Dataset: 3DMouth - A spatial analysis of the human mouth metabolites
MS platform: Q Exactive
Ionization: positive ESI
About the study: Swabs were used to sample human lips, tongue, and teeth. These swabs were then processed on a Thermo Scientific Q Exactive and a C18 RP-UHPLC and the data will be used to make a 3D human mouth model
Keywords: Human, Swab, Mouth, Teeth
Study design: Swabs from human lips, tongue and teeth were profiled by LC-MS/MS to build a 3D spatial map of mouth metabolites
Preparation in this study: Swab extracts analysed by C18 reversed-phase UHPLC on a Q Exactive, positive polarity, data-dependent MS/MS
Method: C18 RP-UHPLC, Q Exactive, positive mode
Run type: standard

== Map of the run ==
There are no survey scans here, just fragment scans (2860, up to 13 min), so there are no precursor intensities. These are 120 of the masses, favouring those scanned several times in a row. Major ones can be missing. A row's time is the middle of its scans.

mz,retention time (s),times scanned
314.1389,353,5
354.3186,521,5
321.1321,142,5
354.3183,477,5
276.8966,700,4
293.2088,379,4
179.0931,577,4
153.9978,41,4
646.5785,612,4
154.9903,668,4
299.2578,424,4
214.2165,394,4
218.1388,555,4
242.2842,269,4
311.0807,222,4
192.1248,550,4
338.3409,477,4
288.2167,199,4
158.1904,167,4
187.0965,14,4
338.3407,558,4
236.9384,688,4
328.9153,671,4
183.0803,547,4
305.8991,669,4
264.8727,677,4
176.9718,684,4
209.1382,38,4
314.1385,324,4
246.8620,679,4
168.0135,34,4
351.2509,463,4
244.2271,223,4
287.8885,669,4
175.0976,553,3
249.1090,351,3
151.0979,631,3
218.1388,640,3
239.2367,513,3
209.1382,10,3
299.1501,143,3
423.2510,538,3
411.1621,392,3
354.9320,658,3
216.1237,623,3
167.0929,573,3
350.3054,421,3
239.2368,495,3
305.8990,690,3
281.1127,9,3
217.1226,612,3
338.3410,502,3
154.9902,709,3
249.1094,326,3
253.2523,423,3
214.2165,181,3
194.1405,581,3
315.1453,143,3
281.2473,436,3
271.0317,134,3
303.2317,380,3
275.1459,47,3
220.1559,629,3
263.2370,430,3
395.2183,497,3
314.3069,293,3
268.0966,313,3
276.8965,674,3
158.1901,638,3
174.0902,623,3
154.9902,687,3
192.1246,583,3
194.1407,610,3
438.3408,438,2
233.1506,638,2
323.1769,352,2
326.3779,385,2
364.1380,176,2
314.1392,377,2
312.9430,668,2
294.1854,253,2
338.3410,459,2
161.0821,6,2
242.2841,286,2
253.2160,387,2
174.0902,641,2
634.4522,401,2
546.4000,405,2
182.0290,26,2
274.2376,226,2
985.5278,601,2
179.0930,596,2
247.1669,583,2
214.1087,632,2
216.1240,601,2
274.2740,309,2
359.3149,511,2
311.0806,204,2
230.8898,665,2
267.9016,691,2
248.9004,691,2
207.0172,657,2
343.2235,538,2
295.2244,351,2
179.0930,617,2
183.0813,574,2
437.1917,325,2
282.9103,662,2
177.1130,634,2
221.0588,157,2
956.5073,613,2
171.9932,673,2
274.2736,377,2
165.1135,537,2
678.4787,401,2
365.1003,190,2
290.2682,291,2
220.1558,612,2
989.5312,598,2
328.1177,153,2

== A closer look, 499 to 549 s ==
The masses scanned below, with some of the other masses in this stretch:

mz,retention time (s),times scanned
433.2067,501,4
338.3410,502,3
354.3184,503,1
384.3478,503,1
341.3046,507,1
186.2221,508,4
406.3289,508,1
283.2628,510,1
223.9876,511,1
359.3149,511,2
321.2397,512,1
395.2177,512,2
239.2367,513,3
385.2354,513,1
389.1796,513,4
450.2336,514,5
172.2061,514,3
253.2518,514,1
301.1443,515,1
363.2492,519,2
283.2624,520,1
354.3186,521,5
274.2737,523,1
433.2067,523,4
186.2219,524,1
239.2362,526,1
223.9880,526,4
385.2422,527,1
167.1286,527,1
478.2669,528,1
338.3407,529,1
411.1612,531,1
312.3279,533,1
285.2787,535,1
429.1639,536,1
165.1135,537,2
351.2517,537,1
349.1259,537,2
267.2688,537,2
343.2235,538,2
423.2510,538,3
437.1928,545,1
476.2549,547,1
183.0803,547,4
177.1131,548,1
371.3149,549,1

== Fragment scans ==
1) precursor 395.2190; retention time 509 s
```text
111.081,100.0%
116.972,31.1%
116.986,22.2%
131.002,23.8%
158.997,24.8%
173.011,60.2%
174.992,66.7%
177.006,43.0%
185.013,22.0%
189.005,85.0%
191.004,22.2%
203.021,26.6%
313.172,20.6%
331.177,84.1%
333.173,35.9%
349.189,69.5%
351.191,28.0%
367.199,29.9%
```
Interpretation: Reads as metal adduct ion.

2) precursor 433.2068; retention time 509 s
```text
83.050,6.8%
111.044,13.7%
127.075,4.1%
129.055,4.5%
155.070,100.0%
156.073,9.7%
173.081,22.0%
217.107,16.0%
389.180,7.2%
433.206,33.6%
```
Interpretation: Tentatively 1,4,7,14,17,20-hexaoxacyclohexacosane-8,13,21,26-tetrone, O=C1CCCCC(=O)OCCOCCOC(=O)CCCCC(=O)OCCOCCO1 (C20H32O10, [M+H]+). Likely class: Carboxylic acids and derivatives.
Annotated peaks:
- 433.206 precursor
- 389.180 C18H29O9+ (loss of C2H4O)
- 217.107 C10H17O5+
- 173.081 C8H13O4+
- 155.070 C8H11O3+
- 129.055 C6H9O3+
- 127.075 C7H11O2+
- 111.044 C6H7O2+
- 83.050 C5H7O+
Chance of each structure for C20H32O10 [M+H]+:
- 1,4,7,14,17,20-hexaoxacyclohexacosane-8,13,21,26-tetrone, O=C1CCCCC(=O)OCCOCCOC(=O)CCCCC(=O)OCCOCCO1 67%
- none of these 33%

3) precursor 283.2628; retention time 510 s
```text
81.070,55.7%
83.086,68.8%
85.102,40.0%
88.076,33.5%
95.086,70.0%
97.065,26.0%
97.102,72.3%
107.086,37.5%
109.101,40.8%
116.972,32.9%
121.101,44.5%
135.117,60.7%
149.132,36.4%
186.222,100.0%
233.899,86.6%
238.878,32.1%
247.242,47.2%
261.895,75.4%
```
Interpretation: Composition C18H35O2+; not identified further. A better scan would help confirm this.
Annotated peaks:
- 247.242 C18H31+ (loss of 2 H2O)
- 149.132 C11H17+
- 135.117 C10H15+
- 121.101 C9H13+
- 109.101 C8H13+ (loss of C10H22O2)
- 107.086 C8H11+
- 97.102 C7H13+ (loss of C11H22O2)
- 97.065 C6H9O+ (loss of C12H26O)
- 95.086 C7H11+ (loss of C11H24O2)
- 85.102 C6H13+ (loss of C12H22O2)
- 83.086 C6H11+
- 81.070 C6H9+

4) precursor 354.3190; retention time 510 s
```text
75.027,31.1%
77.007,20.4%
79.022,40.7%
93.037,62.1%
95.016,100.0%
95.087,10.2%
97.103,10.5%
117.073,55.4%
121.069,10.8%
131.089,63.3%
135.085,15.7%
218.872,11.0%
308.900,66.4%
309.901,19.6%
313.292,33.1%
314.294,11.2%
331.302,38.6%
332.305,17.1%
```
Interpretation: By mass alone: 97.103 C7H13+, 95.087 C7H11+.

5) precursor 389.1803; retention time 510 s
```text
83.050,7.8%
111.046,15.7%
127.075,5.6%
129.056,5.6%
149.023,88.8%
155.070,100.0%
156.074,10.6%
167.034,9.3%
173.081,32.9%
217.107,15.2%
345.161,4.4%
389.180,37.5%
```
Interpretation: Tentatively 1,4,7,14,17-pentaoxacyclotricosane-8,13,18,23-tetrone, O=C1CCCCC(=O)OCCOC(=O)CCCCC(=O)OCCOCCO1 (C18H28O9, [M+H]+).
Annotated peaks:
- 389.180 precursor
- 217.107 C10H17O5+ (loss of C8H12O4)
- 173.081 C8H13O4+
- 167.034 C8H7O4+
- 155.070 C8H11O3+
- 149.023 C8H5O3+
- 129.056 C6H9O3+
- 127.075 C7H11O2+
- 111.046 C6H7O2+
- 83.050 C5H7O+
Chance of each structure for C18H28O9 [M+H]+:
- 1,4,7,14,17-pentaoxacyclotricosane-8,13,18,23-tetrone, O=C1CCCCC(=O)OCCOC(=O)CCCCC(=O)OCCOCCO1 65%
- none of these 35%

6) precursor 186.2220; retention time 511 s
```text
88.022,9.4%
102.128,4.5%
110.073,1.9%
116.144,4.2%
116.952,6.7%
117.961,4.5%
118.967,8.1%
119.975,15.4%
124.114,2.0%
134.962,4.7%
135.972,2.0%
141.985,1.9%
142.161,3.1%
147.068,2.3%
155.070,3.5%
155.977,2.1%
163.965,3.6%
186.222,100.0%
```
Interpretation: Best ion formula, uncertain: C12H28N+. A better scan would help confirm this.

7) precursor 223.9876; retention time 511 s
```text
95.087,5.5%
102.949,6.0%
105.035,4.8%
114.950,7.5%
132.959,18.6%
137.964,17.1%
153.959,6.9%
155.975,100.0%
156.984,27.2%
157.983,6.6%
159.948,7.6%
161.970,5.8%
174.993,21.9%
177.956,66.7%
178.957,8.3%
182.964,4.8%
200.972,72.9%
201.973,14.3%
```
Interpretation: Reads as inorganic or metal-containing ion.

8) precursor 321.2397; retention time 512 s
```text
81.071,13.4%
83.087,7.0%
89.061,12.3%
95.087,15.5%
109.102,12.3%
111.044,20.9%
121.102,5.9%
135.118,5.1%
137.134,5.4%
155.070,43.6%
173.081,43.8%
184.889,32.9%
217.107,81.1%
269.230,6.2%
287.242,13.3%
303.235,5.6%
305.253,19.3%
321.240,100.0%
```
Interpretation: Best ion formula, uncertain: C18H34NaO3+. A better scan would help confirm this.

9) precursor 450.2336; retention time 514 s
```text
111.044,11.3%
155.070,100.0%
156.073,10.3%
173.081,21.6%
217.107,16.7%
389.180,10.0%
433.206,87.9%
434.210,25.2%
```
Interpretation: [M+NH4]+ of C20H32O10, probably 1,4,7,14,17,20-hexaoxacyclohexacosane-8,13,21,26-tetrone, O=C1CCCCC(=O)OCCOCCOC(=O)CCCCC(=O)OCCOCCO1. Likely class: Carboxylic acids and derivatives.
Annotated peaks:
- 433.206 C20H33O10+ (loss of NH3)
- 389.180 C18H29O9+ (loss of C2H7NO)
- 217.107 C10H17O5+
- 173.081 C8H13O4+
- 155.070 C8H11O3+
- 111.044 C6H7O2+
Chance of each structure for C20H32O10 [M+NH4]+:
- 1,4,7,14,17,20-hexaoxacyclohexacosane-8,13,21,26-tetrone, O=C1CCCCC(=O)OCCOCCOC(=O)CCCCC(=O)OCCOCCO1 74%
- none of these 26%

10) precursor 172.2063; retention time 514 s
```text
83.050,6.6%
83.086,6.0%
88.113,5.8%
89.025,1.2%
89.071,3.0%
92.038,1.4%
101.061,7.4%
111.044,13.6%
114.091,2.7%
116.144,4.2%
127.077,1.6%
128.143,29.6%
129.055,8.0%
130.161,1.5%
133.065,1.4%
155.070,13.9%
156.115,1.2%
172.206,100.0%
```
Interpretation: Best ion formula, uncertain: C11H26N+. A better scan would help confirm this.

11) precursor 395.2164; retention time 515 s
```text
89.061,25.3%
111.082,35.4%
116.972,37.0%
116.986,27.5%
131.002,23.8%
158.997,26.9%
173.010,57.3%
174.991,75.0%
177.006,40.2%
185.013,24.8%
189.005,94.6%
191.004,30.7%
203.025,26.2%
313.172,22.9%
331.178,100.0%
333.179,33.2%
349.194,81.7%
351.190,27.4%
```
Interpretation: By mass alone: 111.082 C7H11O+, 89.061 C4H9O2+.

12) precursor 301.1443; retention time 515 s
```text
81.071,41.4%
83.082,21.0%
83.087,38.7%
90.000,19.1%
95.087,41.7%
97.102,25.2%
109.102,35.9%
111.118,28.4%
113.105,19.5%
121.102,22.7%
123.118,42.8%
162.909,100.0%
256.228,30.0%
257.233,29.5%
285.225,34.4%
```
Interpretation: Best ion formula, uncertain: C18H21O4+. A better scan would help confirm this.
Annotated peaks:
- 123.118 C9H15+ (loss of C9H6O4)
- 121.102 C9H13+ (loss of C9H8O4)
- 111.118 C8H15+ (loss of C10H6O4)
- 109.102 C8H13+ (loss of C10H8O4)
- 97.102 C7H13+
- 95.087 C7H11+
- 83.087 C6H11+
- 81.071 C6H9+

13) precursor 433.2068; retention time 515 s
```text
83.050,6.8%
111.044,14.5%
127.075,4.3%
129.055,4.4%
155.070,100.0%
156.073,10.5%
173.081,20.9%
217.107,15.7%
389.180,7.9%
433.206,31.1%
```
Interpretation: Tentatively 1,4,7,14,17,20-hexaoxacyclohexacosane-8,13,21,26-tetrone, O=C1CCCCC(=O)OCCOCCOC(=O)CCCCC(=O)OCCOCCO1 (C20H32O10, [M+H]+). Likely class: Carboxylic acids and derivatives.
Annotated peaks:
- 433.206 precursor
- 389.180 C18H29O9+ (loss of C2H4O)
- 217.107 C10H17O5+
- 173.081 C8H13O4+
- 155.070 C8H11O3+
- 129.055 C6H9O3+
- 127.075 C7H11O2+
- 111.044 C6H7O2+
- 83.050 C5H7O+
Chance of each structure for C20H32O10 [M+H]+:
- 1,4,7,14,17,20-hexaoxacyclohexacosane-8,13,21,26-tetrone, O=C1CCCCC(=O)OCCOCCOC(=O)CCCCC(=O)OCCOCCO1 67%
- none of these 33%

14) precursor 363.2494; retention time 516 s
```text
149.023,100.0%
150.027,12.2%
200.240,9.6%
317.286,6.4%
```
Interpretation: Tentatively Diheptyl phthalate, CCCCCCCOC(=O)c1ccccc1C(=O)OCCCCCCC or a related isomer (C22H34O4, [M+H]+).
Annotated peaks:
- 149.023 C8H5O3+
Chance of each structure for C22H34O4 [M+H]+:
- Diheptyl phthalate, CCCCCCCOC(=O)c1ccccc1C(=O)OCCCCCCC 14%
- Diisoheptyl phthalate, CC(C)CCCCOC(=O)c1ccccc1C(=O)OCCCCC(C)C 5%
- 2-O-nonyl 1-O-pentyl benzene-1,2-dicarboxylate, CCCCCCCCCOC(=O)c1ccccc1C(=O)OCCCCC 4%
- 2-tetradecoxycarbonylbenzoic acid, CCCCCCCCCCCCCCOC(=O)c1ccccc1C(=O)O 3%
- none of these 74%

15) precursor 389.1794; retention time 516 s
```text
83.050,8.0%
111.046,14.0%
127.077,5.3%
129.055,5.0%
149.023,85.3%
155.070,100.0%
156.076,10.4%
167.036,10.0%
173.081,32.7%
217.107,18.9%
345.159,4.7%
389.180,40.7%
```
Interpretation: Tentatively 1,4,7,14,17-pentaoxacyclotricosane-8,13,18,23-tetrone, O=C1CCCCC(=O)OCCOC(=O)CCCCC(=O)OCCOCCO1 (C18H28O9, [M+H]+).
Annotated peaks:
- 389.180 precursor
- 345.159 C16H25O8+ (loss of C2H4O)
- 217.107 C10H17O5+ (loss of C8H12O4)
- 173.081 C8H13O4+
- 167.036 C8H7O4+
- 155.070 C8H11O3+
- 149.023 C8H5O3+
- 129.055 C6H9O3+
- 127.077 C7H11O2+
- 111.046 C6H7O2+
- 83.050 C5H7O+
Chance of each structure for C18H28O9 [M+H]+:
- 1,4,7,14,17-pentaoxacyclotricosane-8,13,18,23-tetrone, O=C1CCCCC(=O)OCCOC(=O)CCCCC(=O)OCCOCCO1 65%
- none of these 35%

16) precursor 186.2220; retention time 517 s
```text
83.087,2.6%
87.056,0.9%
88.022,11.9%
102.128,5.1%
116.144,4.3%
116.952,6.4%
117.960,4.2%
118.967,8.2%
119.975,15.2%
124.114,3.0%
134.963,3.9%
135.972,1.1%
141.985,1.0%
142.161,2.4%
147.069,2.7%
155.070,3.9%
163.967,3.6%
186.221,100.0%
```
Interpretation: Best ion formula, uncertain: C12H28N+. A better scan would help confirm this.

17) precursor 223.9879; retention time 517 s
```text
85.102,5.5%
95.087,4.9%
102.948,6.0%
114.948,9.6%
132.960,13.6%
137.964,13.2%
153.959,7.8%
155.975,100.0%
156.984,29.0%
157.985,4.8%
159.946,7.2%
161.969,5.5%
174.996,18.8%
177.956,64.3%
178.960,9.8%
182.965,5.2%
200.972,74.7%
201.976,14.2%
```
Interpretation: Reads as inorganic or metal-containing ion.

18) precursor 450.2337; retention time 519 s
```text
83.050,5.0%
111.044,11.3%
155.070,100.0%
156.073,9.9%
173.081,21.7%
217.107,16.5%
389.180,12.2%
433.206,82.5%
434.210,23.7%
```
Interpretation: [M+NH4]+ of C20H32O10, probably 1,4,7,14,17,20-hexaoxacyclohexacosane-8,13,21,26-tetrone, O=C1CCCCC(=O)OCCOCCOC(=O)CCCCC(=O)OCCOCCO1. Likely class: Carboxylic acids and derivatives.
Annotated peaks:
- 433.206 C20H33O10+ (loss of NH3)
- 389.180 C18H29O9+ (loss of C2H7NO)
- 217.107 C10H17O5+
- 173.081 C8H13O4+
- 155.070 C8H11O3+
- 111.044 C6H7O2+
- 83.050 C5H7O+
Chance of each structure for C20H32O10 [M+NH4]+:
- 1,4,7,14,17,20-hexaoxacyclohexacosane-8,13,21,26-tetrone, O=C1CCCCC(=O)OCCOCCOC(=O)CCCCC(=O)OCCOCCO1 74%
- none of these 26%

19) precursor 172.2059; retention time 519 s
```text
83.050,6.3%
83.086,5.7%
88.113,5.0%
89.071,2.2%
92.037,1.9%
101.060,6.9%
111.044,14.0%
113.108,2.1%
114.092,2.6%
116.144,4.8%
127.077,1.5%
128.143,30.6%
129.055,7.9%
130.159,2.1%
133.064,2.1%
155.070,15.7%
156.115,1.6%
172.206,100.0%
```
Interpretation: Best ion formula, uncertain: C11H26N+. A better scan would help confirm this.

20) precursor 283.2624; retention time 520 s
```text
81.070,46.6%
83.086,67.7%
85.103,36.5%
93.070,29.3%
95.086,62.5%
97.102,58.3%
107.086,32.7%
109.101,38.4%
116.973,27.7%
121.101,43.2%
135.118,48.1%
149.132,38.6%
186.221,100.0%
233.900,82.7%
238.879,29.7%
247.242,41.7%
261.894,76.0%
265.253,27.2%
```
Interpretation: Composition C18H35O2+; not identified further. A better scan would help confirm this.
Annotated peaks:
- 265.253 C18H33O+ (loss of H2O)
- 247.242 C18H31+ (loss of 2 H2O)
- 149.132 C11H17+
- 135.118 C10H15+
- 121.101 C9H13+
- 109.101 C8H13+ (loss of C10H22O2)
- 107.086 C8H11+
- 97.102 C7H13+ (loss of C11H22O2)
- 95.086 C7H11+ (loss of C11H24O2)
- 93.070 C7H9+
- 85.103 C6H13+ (loss of C12H22O2)
- 83.086 C6H11+
- 81.070 C6H9+

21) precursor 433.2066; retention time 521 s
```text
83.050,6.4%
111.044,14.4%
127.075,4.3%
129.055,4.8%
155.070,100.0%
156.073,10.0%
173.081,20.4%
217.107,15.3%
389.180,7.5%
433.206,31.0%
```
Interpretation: Tentatively 1,4,7,14,17,20-hexaoxacyclohexacosane-8,13,21,26-tetrone, O=C1CCCCC(=O)OCCOCCOC(=O)CCCCC(=O)OCCOCCO1 (C20H32O10, [M+H]+).
Annotated peaks:
- 433.206 precursor
- 389.180 C18H29O9+ (loss of C2H4O)
- 217.107 C10H17O5+
- 173.081 C8H13O4+
- 155.070 C8H11O3+
- 129.055 C6H9O3+
- 127.075 C7H11O2+
- 111.044 C6H7O2+
- 83.050 C5H7O+
Chance of each structure for C20H32O10 [M+H]+:
- 1,4,7,14,17,20-hexaoxacyclohexacosane-8,13,21,26-tetrone, O=C1CCCCC(=O)OCCOCCOC(=O)CCCCC(=O)OCCOCCO1 67%
- none of these 33%

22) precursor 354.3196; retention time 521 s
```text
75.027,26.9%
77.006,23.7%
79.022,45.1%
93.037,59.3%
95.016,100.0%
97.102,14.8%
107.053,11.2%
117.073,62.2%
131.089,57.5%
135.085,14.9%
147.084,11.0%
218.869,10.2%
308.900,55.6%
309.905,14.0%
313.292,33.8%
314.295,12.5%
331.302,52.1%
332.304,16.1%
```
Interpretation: By mass alone: 97.102 C7H13+.

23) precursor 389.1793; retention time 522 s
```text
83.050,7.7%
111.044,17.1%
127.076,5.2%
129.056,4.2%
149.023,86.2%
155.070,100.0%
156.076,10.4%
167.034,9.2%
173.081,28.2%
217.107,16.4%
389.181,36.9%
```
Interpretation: Tentatively 1,4,7,14,17-pentaoxacyclotricosane-8,13,18,23-tetrone, O=C1CCCCC(=O)OCCOC(=O)CCCCC(=O)OCCOCCO1 (C18H28O9, [M+H]+).
Annotated peaks:
- 389.181 precursor
- 217.107 C10H17O5+ (loss of C8H12O4)
- 173.081 C8H13O4+
- 167.034 C8H7O4+
- 155.070 C8H11O3+
- 149.023 C8H5O3+
- 129.056 C6H9O3+
- 127.076 C7H11O2+
- 111.044 C6H7O2+
- 83.050 C5H7O+
Chance of each structure for C18H28O9 [M+H]+:
- 1,4,7,14,17-pentaoxacyclotricosane-8,13,18,23-tetrone, O=C1CCCCC(=O)OCCOC(=O)CCCCC(=O)OCCOCCO1 65%
- none of these 35%

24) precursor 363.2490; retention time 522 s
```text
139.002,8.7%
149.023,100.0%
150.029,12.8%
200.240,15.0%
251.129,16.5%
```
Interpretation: Tentatively Diheptyl phthalate, CCCCCCCOC(=O)c1ccccc1C(=O)OCCCCCCC or a related isomer (C22H34O4, [M+H]+).
Annotated peaks:
- 251.129 C14H19O4+ (loss of C8H16)
- 149.023 C8H5O3+
Chance of each structure for C22H34O4 [M+H]+:
- Diheptyl phthalate, CCCCCCCOC(=O)c1ccccc1C(=O)OCCCCCCC 14%
- Diisoheptyl phthalate, CC(C)CCCCOC(=O)c1ccccc1C(=O)OCCCCC(C)C 5%
- 2-O-nonyl 1-O-pentyl benzene-1,2-dicarboxylate, CCCCCCCCCOC(=O)c1ccccc1C(=O)OCCCCC 4%
- 2-tetradecoxycarbonylbenzoic acid, CCCCCCCCCCCCCCOC(=O)c1ccccc1C(=O)O 3%
- none of these 74%

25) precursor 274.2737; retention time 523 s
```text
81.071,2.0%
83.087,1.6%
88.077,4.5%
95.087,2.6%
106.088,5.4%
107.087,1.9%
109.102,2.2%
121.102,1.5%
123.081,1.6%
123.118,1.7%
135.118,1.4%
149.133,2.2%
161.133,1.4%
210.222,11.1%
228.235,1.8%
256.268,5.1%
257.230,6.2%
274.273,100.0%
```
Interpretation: Best ion formula, uncertain: C16H36NO2+. A better scan would help confirm this.
Annotated peaks:
- 274.273 precursor
- 228.235 C14H30NO+ (loss of C2H6O)
- 210.222 C14H28N+
- 149.133 C11H17+
- 135.118 C10H15+
- 123.118 C9H15+
- 121.102 C9H13+
- 109.102 C8H13+
- 107.087 C8H11+
- 106.088 C4H12NO2+ (loss of C12H24)
- 95.087 C7H11+
- 88.077 C4H10NO+ (loss of C12H26O)
- 83.087 C6H11+
- 81.071 C6H9+
Chance of each structure for C16H32O2 [M+NH4]+:
- Palmitic acid, CCCCCCCCCCCCCCCC(=O)O 21%
- none of these 79%

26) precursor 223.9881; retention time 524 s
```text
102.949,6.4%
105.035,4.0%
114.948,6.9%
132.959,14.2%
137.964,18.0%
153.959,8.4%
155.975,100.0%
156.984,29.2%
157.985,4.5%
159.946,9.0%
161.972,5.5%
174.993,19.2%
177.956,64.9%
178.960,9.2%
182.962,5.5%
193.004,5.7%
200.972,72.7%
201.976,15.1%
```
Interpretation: Reads as inorganic or metal-containing ion.

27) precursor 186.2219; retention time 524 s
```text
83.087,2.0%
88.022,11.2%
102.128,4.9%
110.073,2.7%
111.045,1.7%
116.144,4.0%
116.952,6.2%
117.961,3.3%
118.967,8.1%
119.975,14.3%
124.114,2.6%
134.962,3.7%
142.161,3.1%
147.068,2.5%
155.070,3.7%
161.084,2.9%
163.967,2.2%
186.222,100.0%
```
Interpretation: Best ion formula, uncertain: C12H28N+. May be an in-source fragment.

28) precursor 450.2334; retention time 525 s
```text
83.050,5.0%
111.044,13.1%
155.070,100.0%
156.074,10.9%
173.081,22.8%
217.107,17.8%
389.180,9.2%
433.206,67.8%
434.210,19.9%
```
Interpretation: [M+NH4]+ of C20H32O10, probably 1,4,7,14,17,20-hexaoxacyclohexacosane-8,13,21,26-tetrone, O=C1CCCCC(=O)OCCOCCOC(=O)CCCCC(=O)OCCOCCO1.
Annotated peaks:
- 433.206 C20H33O10+ (loss of NH3)
- 389.180 C18H29O9+ (loss of C2H7NO)
- 217.107 C10H17O5+
- 173.081 C8H13O4+
- 155.070 C8H11O3+
- 111.044 C6H7O2+
- 83.050 C5H7O+
Chance of each structure for C20H32O10 [M+NH4]+:
- 1,4,7,14,17,20-hexaoxacyclohexacosane-8,13,21,26-tetrone, O=C1CCCCC(=O)OCCOCCOC(=O)CCCCC(=O)OCCOCCO1 74%
- none of these 26%

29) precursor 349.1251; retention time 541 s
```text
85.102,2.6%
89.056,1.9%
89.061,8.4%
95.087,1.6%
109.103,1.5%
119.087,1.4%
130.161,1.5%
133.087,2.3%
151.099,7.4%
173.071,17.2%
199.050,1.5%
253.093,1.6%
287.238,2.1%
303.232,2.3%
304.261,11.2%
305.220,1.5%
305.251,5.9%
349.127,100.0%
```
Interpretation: By mass alone: 119.087 C9H11+, 109.103 C8H13+, 95.087 C7H11+, 89.061 C4H9O2+, 85.102 C6H13+.

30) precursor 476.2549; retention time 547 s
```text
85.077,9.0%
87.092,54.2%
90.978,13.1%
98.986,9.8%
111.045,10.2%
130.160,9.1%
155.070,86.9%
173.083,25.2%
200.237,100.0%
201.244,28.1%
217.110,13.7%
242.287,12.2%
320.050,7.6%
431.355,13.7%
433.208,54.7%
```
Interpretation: By mass alone: 130.160 C8H20N+, 87.092 C4H11N2+, 85.077 C4H9N2+.

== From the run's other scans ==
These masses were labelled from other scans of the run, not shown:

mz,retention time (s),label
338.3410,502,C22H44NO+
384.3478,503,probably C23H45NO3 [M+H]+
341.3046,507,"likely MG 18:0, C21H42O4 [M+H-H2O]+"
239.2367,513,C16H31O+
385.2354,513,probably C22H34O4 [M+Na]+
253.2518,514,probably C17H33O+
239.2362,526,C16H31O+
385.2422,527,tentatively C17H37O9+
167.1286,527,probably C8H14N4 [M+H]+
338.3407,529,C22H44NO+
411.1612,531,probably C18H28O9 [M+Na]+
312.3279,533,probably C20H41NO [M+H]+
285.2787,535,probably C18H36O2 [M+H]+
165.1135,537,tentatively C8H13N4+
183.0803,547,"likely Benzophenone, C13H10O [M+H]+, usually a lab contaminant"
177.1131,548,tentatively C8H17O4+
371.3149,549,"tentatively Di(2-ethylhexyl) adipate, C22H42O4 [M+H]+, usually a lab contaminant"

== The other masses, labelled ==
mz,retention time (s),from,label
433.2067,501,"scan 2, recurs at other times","tentatively 1,4,7,14,17,20-hexaoxacyclohexacosane-8,13,21,26-tetrone, C20H32O10 [M+H]+, usually a lab contaminant (perhaps background, or a peak's tail)"
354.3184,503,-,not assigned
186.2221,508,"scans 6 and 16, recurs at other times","tentatively C12H28N+ (perhaps background, or a peak's tail)"
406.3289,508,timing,probably [M+Na]+ of the molecule that gives 384.3478 (C23H45NO3)
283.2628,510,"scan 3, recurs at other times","probably C18H35O2+ (perhaps background, or a peak's tail)"
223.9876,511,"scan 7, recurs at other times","probably an inorganic or metal-containing ion (perhaps background, or a peak's tail)"
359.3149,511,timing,probably [M+H]+ of the molecule that gives 341.3046 (likely MG 18:0)
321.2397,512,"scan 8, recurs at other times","tentatively C18H34NaO3+ (perhaps background, or a peak's tail)"
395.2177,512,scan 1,probably a metal adduct ion
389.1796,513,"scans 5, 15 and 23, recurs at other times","tentatively 1,4,7,14,17-pentaoxacyclotricosane-8,13,18,23-tetrone, C18H28O9 [M+H]+, usually a lab contaminant (perhaps background, or a peak's tail)"
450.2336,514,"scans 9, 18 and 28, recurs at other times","likely 1,4,7,14,17,20-hexaoxacyclohexacosane-8,13,21,26-tetrone, C20H32O10 [M+NH4]+, usually a lab contaminant (perhaps background, or a peak's tail)"
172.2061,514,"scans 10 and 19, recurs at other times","tentatively C11H26N+ (perhaps background, or a peak's tail)"
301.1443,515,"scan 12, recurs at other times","tentatively C18H21O4+ (perhaps background, or a peak's tail)"
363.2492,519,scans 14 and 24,"tentatively Diheptyl phthalate or an isomer, C22H34O4 [M+H]+, usually a lab contaminant"
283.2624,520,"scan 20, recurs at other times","probably C18H35O2+ (perhaps background, or a peak's tail)"
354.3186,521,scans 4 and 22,not assigned
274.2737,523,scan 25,tentatively C16H36NO2+
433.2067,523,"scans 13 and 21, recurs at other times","tentatively 1,4,7,14,17,20-hexaoxacyclohexacosane-8,13,21,26-tetrone, C20H32O10 [M+H]+, usually a lab contaminant (perhaps background, or a peak's tail)"
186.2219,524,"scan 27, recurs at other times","tentatively C12H28N+ (perhaps background, or a peak's tail)"
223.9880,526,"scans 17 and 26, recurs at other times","probably an inorganic or metal-containing ion (perhaps background, or a peak's tail)"
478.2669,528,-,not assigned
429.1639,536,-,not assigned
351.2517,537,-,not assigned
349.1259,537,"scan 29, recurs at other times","not assigned (perhaps background, or a peak's tail)"
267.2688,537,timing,probably [M+H-H2O]+ of the molecule that gives 285.2787 (C18H36O2)
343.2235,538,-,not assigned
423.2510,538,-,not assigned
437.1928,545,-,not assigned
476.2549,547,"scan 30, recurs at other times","not assigned (perhaps background, or a peak's tail)"

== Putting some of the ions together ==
- At 503 s, 2 masses probably come from one molecule, C23H45NO3: 384.3478 [M+H]+ and 406.3289 [M+Na]+.
- At 507 s, 2 masses probably come from one molecule, likely MG 18:0 (C21H42O4): 341.3046 [M+H-H2O]+ and 359.3149 [M+H]+.
- At 535 s, 2 masses probably come from one molecule, C18H36O2: 285.2787 [M+H]+ and 267.2688 [M+H-H2O]+.